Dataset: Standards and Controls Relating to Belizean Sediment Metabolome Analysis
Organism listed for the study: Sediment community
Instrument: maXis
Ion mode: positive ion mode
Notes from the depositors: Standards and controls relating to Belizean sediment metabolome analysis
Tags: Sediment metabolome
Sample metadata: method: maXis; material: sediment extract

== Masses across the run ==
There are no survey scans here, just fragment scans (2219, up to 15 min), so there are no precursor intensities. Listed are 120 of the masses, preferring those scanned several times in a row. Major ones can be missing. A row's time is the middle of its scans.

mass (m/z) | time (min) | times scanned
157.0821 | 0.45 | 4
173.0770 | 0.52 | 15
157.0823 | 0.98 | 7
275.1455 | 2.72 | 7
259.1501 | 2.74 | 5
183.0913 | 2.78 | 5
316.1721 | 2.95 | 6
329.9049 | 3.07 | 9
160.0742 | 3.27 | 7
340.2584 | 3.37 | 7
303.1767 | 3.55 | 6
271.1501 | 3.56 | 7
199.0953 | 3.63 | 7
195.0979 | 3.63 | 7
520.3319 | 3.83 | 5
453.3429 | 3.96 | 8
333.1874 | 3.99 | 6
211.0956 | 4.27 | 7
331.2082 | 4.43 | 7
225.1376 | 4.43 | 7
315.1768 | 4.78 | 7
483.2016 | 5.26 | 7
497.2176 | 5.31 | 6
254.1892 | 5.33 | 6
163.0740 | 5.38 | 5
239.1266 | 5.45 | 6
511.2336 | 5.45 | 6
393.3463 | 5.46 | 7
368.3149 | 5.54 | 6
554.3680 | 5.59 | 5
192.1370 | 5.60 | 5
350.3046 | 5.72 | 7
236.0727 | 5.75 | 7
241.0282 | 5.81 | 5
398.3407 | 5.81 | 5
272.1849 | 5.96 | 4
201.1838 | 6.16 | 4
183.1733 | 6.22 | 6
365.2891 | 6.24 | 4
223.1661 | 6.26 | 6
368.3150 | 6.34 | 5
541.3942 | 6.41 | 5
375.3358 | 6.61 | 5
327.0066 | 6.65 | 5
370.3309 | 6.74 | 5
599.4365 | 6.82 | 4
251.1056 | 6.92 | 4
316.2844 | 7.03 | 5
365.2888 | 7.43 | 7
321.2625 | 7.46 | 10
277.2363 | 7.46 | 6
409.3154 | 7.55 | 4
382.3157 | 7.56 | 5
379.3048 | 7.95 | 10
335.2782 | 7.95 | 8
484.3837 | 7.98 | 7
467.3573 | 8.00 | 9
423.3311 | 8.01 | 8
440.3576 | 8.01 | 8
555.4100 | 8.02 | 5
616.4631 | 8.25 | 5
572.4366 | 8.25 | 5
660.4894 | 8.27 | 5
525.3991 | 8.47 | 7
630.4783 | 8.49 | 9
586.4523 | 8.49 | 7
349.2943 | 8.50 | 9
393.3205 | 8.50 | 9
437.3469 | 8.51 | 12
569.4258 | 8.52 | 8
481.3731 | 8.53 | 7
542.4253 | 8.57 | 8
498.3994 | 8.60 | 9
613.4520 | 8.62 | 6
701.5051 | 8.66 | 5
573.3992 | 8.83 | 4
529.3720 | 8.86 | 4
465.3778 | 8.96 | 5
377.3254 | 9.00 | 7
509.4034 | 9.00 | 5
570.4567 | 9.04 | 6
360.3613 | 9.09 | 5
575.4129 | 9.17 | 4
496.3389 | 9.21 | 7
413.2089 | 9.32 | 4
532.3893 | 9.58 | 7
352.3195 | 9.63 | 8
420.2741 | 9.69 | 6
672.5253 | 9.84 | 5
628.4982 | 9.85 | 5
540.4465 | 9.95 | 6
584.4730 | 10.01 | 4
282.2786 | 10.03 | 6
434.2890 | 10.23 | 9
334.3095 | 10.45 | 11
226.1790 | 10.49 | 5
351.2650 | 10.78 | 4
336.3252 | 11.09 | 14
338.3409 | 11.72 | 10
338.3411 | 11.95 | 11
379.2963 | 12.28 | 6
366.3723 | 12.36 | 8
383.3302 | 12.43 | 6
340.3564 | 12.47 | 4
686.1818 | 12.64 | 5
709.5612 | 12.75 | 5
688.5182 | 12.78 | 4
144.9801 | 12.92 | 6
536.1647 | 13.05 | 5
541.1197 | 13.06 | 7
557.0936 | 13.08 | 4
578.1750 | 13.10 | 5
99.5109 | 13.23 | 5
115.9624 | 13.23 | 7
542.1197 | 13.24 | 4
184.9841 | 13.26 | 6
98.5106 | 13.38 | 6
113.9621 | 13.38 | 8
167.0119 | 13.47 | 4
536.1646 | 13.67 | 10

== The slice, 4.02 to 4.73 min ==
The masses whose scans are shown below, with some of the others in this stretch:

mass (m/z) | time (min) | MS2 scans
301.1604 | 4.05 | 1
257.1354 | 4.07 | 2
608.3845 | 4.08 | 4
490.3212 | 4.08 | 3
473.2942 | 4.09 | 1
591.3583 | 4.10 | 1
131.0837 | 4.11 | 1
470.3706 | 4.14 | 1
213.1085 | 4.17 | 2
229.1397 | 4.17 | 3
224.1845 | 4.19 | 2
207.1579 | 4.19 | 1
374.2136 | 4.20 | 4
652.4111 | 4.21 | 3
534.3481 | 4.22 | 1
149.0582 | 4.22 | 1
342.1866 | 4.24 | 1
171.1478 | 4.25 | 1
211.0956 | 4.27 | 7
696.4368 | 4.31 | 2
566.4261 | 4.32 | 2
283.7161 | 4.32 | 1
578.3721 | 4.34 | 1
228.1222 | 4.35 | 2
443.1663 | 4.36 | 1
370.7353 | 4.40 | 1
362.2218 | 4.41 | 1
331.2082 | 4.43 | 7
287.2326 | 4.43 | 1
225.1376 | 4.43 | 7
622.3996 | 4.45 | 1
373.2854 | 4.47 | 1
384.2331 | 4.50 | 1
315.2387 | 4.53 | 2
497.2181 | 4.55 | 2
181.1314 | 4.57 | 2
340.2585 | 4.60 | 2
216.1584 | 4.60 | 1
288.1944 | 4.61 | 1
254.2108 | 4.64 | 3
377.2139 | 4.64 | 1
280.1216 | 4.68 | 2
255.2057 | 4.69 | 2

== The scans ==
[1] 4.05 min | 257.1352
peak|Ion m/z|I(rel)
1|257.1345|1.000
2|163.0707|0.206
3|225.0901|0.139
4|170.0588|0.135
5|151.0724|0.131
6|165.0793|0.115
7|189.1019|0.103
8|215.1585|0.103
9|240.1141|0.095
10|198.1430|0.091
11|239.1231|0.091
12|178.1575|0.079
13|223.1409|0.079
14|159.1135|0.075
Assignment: [M+H]+ of C9H16N6O3, probably Decarbamoylsaxitoxin, NC1=NC23C(N1)C(CO)N=C(N)N2CCC3(O)O.

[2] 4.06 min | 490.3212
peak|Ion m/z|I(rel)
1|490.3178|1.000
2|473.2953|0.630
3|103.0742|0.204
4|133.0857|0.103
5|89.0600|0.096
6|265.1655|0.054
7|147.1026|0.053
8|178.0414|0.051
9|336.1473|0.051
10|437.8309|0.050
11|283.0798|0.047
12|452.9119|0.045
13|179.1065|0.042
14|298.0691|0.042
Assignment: Tentative composition C21H48NO11+.

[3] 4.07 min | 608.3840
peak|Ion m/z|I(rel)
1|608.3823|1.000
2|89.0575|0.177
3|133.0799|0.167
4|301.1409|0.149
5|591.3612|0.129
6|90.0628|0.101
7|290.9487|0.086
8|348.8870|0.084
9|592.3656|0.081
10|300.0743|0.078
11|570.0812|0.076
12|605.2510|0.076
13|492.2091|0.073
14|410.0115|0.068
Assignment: Tentative composition C26H58NO14+. This scan alone may not settle the call.

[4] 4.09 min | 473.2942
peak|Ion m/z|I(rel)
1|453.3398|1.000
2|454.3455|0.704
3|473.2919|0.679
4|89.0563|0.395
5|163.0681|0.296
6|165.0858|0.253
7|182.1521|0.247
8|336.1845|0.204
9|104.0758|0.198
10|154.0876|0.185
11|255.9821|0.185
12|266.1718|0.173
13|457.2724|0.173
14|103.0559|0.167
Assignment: Composition C21H45O11+; not identified further. This scan alone may not settle the call. Much of the strong signal is not assigned to this ion.

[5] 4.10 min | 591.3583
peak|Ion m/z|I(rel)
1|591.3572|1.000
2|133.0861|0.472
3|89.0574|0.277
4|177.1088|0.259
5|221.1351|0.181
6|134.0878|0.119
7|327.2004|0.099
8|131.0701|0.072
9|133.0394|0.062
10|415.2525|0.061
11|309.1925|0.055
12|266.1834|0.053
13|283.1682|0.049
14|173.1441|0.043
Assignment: Tentative composition C26H55O14+.

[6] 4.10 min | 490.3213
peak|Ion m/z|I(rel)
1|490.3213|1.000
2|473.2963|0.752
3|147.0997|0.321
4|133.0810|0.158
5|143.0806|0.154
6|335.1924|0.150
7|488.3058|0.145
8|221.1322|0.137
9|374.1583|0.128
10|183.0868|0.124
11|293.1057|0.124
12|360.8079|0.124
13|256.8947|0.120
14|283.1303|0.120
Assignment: Composition C21H48NO11+; not identified further. This scan alone may not settle the call.

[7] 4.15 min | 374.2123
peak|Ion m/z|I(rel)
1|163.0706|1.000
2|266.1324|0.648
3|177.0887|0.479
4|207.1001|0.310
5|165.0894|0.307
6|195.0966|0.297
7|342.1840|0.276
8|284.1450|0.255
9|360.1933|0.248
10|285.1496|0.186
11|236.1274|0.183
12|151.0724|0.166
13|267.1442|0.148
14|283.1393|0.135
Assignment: Neutral losses: CH4O to 342.1840.

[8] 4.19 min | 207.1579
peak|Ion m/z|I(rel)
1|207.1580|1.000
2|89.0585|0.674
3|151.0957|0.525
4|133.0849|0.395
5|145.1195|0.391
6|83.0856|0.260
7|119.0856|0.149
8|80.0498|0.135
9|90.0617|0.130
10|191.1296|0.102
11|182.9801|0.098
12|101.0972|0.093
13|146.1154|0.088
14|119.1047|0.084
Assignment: [M+H]+ of C10H22O4; a weak lead is Triethylene glycol monobutyl ether, CCCCOCCOCCOCCO or something close to it.
Ranked candidates for C10H22O4 [M+H]+: Triethylene glycol monobutyl ether, CCCCOCCOCCOCCO 33%; none of these 67%
Peak assignments: 207.1580: precursor; 151.0957: C6H15O4+ loss of C4H8; 133.0849: C6H13O3+ loss of C4H10O; 119.0856: C9H11+; 89.0585: C4H9O2+ loss of C6H14O2; 83.0856: C6H11+

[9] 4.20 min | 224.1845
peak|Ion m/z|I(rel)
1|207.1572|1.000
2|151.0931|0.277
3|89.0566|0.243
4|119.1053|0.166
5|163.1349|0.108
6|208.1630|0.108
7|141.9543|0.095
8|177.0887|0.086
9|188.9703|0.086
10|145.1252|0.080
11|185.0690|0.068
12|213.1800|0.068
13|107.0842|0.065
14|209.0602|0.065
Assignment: Comes out with scan 8, and the two masses fit one molecule, C10H22O4, as [M+H]+ there and [M+NH4]+ here. From this scan alone: Neutral losses: NH3 to 207.1572. By mass alone: 119.1053 C6H15O2+.

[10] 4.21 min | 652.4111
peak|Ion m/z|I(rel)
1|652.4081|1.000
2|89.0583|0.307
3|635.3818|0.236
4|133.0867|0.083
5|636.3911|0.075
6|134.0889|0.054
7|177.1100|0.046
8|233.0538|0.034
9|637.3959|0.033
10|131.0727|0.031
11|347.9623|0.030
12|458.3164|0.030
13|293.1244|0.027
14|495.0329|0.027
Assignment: Tentative composition C28H62NO15+.
Peak assignments: 652.4081: precursor; 635.3818: C28H59O15+ loss of NH3; 177.1100: C8H17O4+; 89.0583: C4H9O2+

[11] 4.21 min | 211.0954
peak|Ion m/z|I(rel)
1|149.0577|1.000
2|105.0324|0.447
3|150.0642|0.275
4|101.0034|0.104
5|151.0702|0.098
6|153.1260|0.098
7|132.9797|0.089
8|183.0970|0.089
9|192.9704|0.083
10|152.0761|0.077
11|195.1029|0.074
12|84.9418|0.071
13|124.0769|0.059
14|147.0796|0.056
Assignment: Likely formula C11H14O4 ([M+H]+, ion C11H15O4+). This scan alone may not settle the call.
Peak assignments: 149.0577: C9H9O2+ loss of C2H6O2; 147.0796: C10H11O+ loss of CH2O2 + H2O; 105.0324: C7H5O+ loss of C4H10O3

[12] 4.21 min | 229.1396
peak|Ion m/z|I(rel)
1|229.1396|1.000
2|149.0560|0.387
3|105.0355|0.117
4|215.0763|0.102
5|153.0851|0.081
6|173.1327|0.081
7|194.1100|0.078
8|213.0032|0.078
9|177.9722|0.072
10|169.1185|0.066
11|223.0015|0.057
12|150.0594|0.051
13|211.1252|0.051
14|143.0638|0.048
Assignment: Comes out with scan 8, and the two masses fit one molecule, C10H22O4, as [M+H]+ there and [M+Na]+ here. So this ion is probably C10H22NaO4+.

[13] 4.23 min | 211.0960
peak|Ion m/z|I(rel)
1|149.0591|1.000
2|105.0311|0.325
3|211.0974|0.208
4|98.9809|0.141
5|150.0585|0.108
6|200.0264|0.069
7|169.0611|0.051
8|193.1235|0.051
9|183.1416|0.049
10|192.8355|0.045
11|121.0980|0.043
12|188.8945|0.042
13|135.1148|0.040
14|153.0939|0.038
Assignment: Likely formula C11H14O4 ([M+H]+, ion C11H15O4+). This scan alone may not settle the call.
Peak assignments: 211.0974: precursor; 149.0591: C9H9O2+ loss of C2H6O2

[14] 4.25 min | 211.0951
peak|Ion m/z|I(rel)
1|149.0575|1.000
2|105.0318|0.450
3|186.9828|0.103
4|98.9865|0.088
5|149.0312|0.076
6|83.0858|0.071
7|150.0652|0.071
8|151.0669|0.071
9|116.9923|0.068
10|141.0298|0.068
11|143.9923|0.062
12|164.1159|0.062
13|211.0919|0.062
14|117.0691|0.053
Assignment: Composition C11H15O4+; not identified further. This scan alone may not settle the call. Much of the strong signal is not assigned to this ion.

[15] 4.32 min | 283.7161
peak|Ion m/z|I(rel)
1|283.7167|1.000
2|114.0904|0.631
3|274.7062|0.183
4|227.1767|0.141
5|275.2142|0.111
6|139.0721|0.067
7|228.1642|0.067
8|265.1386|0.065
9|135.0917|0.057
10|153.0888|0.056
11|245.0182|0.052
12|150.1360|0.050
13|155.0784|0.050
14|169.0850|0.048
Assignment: No confident match or formula.

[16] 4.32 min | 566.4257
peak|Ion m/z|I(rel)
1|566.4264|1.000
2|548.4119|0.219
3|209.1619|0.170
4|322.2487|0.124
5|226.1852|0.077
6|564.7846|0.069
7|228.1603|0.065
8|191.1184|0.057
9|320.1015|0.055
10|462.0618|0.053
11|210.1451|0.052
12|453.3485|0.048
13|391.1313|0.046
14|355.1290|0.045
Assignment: Tentative composition C30H56N5O5+. This spectrum alone may not be enough to confirm it.

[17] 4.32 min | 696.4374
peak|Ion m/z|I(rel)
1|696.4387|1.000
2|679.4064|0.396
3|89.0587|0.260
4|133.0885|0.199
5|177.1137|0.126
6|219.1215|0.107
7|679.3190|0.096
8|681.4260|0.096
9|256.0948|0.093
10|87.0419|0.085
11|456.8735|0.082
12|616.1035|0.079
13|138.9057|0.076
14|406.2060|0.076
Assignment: Neutral losses: NH3 to 679.4064. By mass alone: 89.0587 C4H9O2+. Commonly read as 89.0587 (polyethylene glycol unit), though other structures fit.

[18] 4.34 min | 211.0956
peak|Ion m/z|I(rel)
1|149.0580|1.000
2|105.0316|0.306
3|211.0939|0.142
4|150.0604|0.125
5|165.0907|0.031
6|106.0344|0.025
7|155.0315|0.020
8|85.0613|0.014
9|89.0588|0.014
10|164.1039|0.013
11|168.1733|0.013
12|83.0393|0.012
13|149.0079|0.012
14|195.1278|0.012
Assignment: Likely formula C11H14O4 ([M+H]+, ion C11H15O4+). This scan alone may not settle the call.
Peak assignments: 211.0939: precursor; 149.0580: C9H9O2+ loss of C2H6O2

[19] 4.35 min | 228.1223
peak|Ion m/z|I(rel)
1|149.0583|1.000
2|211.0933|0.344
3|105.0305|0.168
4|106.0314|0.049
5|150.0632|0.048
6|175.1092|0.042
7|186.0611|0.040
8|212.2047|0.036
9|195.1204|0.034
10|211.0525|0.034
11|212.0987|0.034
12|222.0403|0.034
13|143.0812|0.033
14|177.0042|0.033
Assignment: Composition C11H18NO4+; not identified further. This scan alone may not settle the call.
Peak assignments: 149.0583: C9H9O2+

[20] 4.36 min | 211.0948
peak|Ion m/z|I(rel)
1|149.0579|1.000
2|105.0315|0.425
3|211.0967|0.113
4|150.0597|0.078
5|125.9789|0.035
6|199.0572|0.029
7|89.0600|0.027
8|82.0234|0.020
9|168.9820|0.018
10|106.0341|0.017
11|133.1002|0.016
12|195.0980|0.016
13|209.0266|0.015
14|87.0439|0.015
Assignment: Tentative formulas, best first: C6H16ClN4O2+, score 0.10.

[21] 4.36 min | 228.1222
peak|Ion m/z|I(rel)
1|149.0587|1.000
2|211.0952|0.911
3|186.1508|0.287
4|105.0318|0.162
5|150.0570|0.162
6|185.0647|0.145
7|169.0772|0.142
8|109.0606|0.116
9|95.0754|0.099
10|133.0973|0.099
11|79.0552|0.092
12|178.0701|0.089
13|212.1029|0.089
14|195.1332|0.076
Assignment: Composition C11H18NO4+; not identified further.
Peak assignments: 211.0952: C11H15O4+ loss of NH3; 149.0587: C9H9O2+; 105.0318: C7H5O+

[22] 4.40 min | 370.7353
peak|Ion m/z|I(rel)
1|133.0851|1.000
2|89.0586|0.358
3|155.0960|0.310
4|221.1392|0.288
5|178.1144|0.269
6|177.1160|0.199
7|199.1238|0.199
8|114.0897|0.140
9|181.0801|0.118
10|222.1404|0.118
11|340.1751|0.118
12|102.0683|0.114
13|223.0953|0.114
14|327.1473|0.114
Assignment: By mass alone: 133.0851 C6H13O3+, 89.0586 C4H9O2+. Commonly read as 133.0851 (polyethylene glycol unit), 89.0586 (polyethylene glycol unit), though other structures fit.

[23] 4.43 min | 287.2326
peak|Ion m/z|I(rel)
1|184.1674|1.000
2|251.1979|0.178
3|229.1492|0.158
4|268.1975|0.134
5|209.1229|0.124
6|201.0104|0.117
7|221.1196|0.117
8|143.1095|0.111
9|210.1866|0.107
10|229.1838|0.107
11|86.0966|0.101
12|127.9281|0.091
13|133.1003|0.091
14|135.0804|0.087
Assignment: Composition C15H31N2O3+; not identified further. This scan alone may not settle the call.

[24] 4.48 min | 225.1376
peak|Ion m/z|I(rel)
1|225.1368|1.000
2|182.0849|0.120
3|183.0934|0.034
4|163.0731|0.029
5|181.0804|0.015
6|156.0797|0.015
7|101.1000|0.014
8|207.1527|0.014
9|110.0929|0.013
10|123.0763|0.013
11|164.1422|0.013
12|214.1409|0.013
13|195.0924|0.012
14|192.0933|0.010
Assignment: Tentative composition C15H17N2+.

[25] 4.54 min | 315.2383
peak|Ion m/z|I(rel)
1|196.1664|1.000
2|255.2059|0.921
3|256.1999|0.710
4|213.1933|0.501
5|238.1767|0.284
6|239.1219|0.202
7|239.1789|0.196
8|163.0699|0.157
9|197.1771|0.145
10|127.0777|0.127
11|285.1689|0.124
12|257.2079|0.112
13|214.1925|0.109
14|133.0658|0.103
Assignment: Tentative formulas, best first: C15H31N4O3+, score 0.11.

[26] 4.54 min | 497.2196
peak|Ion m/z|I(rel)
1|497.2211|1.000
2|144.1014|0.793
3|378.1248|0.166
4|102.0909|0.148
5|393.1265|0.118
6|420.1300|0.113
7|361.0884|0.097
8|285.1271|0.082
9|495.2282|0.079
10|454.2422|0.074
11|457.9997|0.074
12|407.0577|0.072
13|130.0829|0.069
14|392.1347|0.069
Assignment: By mass alone: 144.1014 C7H14NO2+, 102.0909 C5H12NO+.

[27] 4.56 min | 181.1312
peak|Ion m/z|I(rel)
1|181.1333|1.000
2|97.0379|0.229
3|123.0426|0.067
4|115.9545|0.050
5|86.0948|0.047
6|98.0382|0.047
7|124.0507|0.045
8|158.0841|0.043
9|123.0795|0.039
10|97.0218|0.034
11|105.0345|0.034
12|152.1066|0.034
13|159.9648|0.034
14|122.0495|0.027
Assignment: By mass alone: 152.1066 C9H14NO+, 123.0795 C8H11O+.

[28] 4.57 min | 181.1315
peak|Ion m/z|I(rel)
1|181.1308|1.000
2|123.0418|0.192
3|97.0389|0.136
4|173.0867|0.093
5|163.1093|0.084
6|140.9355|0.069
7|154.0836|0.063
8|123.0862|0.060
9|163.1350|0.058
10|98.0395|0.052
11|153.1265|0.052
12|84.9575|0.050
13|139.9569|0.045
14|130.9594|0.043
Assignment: By mass alone: 153.1265 C10H17O+, 97.0389 C4H5N2O+.

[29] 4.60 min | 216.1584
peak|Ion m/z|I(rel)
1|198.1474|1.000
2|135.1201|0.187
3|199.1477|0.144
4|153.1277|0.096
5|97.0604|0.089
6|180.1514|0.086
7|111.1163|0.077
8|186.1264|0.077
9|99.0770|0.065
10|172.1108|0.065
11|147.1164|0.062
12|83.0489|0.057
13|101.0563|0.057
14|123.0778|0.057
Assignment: Likely formula C11H21NO3 ([M+H]+, ion C11H22NO3+).
Peak assignments: 198.1474: C11H20NO2+ loss of H2O; 111.1163: C8H15+ loss of C3H7NO3; 83.0489: C5H7O+ loss of C6H15NO2

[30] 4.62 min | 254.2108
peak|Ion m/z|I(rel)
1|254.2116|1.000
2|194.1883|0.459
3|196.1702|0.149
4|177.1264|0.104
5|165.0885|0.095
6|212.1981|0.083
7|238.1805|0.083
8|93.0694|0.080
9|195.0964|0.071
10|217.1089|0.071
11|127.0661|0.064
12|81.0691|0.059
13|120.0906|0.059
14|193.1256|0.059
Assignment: Neutral losses: C2H4O2 to 194.1883. By mass alone: 93.0694 C7H9+, 81.0691 C6H9+.

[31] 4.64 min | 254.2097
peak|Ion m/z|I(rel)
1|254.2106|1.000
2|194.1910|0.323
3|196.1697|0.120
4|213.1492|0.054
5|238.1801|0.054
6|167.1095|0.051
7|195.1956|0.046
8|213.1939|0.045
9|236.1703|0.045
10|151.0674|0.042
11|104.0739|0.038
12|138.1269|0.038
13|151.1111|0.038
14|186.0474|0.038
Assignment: Tentative composition C15H28NO2+. This scan alone may not settle the call.

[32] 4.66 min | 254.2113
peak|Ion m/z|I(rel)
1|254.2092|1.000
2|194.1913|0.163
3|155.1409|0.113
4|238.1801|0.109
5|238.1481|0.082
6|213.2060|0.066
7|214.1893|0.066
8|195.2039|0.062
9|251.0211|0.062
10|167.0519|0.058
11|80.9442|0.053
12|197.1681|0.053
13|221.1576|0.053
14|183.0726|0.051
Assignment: Tentative composition C15H28NO2+. This scan alone may not settle the call.

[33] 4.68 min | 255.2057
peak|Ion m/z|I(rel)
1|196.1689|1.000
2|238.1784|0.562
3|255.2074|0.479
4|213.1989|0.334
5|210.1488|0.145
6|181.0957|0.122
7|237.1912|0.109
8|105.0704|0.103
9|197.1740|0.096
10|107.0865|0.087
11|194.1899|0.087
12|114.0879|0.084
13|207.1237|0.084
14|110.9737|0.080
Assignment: Composition C14H27N2O2+; not identified further.
Peak assignments: 255.2074: precursor; 238.1784: C14H24NO2+ loss of NH3; 196.1689: C12H22NO+ loss of C2H5NO; 194.1899: C13H24N+ loss of CH3NO2

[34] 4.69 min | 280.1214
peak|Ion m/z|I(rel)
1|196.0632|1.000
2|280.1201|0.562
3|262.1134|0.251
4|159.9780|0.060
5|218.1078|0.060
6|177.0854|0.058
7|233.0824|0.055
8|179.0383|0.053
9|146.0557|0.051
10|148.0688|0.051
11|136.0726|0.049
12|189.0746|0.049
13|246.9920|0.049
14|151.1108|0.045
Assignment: Tentative formulas, best first: C11H22NO5S+, score 0.38.

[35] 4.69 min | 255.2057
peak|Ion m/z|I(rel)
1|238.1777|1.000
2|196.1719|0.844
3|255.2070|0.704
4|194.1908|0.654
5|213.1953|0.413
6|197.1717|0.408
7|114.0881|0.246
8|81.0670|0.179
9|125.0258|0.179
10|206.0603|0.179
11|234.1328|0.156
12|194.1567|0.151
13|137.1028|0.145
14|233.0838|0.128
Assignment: Neutral losses: NH3 to 238.1777, C2H2O to 213.1953.

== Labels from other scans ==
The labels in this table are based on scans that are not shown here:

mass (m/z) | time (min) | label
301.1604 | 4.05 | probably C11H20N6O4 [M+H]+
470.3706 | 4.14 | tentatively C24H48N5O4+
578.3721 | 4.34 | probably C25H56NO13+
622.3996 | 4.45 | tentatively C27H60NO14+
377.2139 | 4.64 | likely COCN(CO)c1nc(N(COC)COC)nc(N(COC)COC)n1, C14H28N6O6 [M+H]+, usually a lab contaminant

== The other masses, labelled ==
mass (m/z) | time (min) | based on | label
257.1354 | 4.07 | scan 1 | likely Decarbamoylsaxitoxin, C9H16N6O3 [M+H]+
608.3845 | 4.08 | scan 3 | tentatively C26H58NO14+, in a PEG-type series, so probably a contaminant
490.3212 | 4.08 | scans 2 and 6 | tentatively C21H48NO11+, in a PEG-type series, so probably a contaminant
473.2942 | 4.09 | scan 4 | probably C21H45O11+ (the spectrum may be mixed)
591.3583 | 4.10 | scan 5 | tentatively C26H55O14+
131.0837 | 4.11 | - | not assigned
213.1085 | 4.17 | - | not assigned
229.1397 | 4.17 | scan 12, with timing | probably [M+Na]+ of the molecule that gives 207.1579 (tentatively Triethylene glycol monobutyl ether or an isomer), usually a lab contaminant
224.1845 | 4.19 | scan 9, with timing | probably [M+NH4]+ of the molecule that gives 207.1579 (tentatively Triethylene glycol monobutyl ether or an isomer), usually a lab contaminant
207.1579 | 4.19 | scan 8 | tentatively Triethylene glycol monobutyl ether or an isomer, C10H22O4 [M+H]+, usually a lab contaminant
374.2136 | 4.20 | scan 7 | not assigned
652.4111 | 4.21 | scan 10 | tentatively C28H62NO15+, in a PEG-type series, so probably a contaminant
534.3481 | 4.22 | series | likely an ethoxylated polymer, one of a series with steps of C2H4O
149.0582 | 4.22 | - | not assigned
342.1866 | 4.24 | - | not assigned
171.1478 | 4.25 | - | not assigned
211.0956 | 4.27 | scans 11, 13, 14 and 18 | probably C11H14O4 [M+H]+
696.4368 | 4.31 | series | likely an ethoxylated polymer, one of a series with steps of C2H4O
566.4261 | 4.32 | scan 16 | tentatively C30H56N5O5+
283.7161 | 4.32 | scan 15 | not assigned
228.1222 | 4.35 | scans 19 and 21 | probably C11H18NO4+
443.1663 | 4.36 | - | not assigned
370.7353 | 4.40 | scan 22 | not assigned
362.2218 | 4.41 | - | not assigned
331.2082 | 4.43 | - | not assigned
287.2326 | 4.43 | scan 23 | probably C15H31N2O3+
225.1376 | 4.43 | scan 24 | tentatively C15H17N2+
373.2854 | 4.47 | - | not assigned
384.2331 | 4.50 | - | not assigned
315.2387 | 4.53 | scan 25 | not assigned
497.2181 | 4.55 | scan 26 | not assigned
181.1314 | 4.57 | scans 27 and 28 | not assigned
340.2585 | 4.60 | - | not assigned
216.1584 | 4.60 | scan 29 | probably C11H21NO3 [M+H]+
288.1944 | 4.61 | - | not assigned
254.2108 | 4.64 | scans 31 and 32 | tentatively C15H28NO2+
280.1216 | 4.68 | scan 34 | not assigned
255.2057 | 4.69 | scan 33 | C14H27N2O2+

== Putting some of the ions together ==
- At 4.19 min, 3 masses probably come from one molecule, tentatively Triethylene glycol monobutyl ether or an isomer (C10H22O4), usually a lab contaminant: 207.1579 [M+H]+, 229.1397 [M+Na]+ and 224.1845 [M+NH4]+.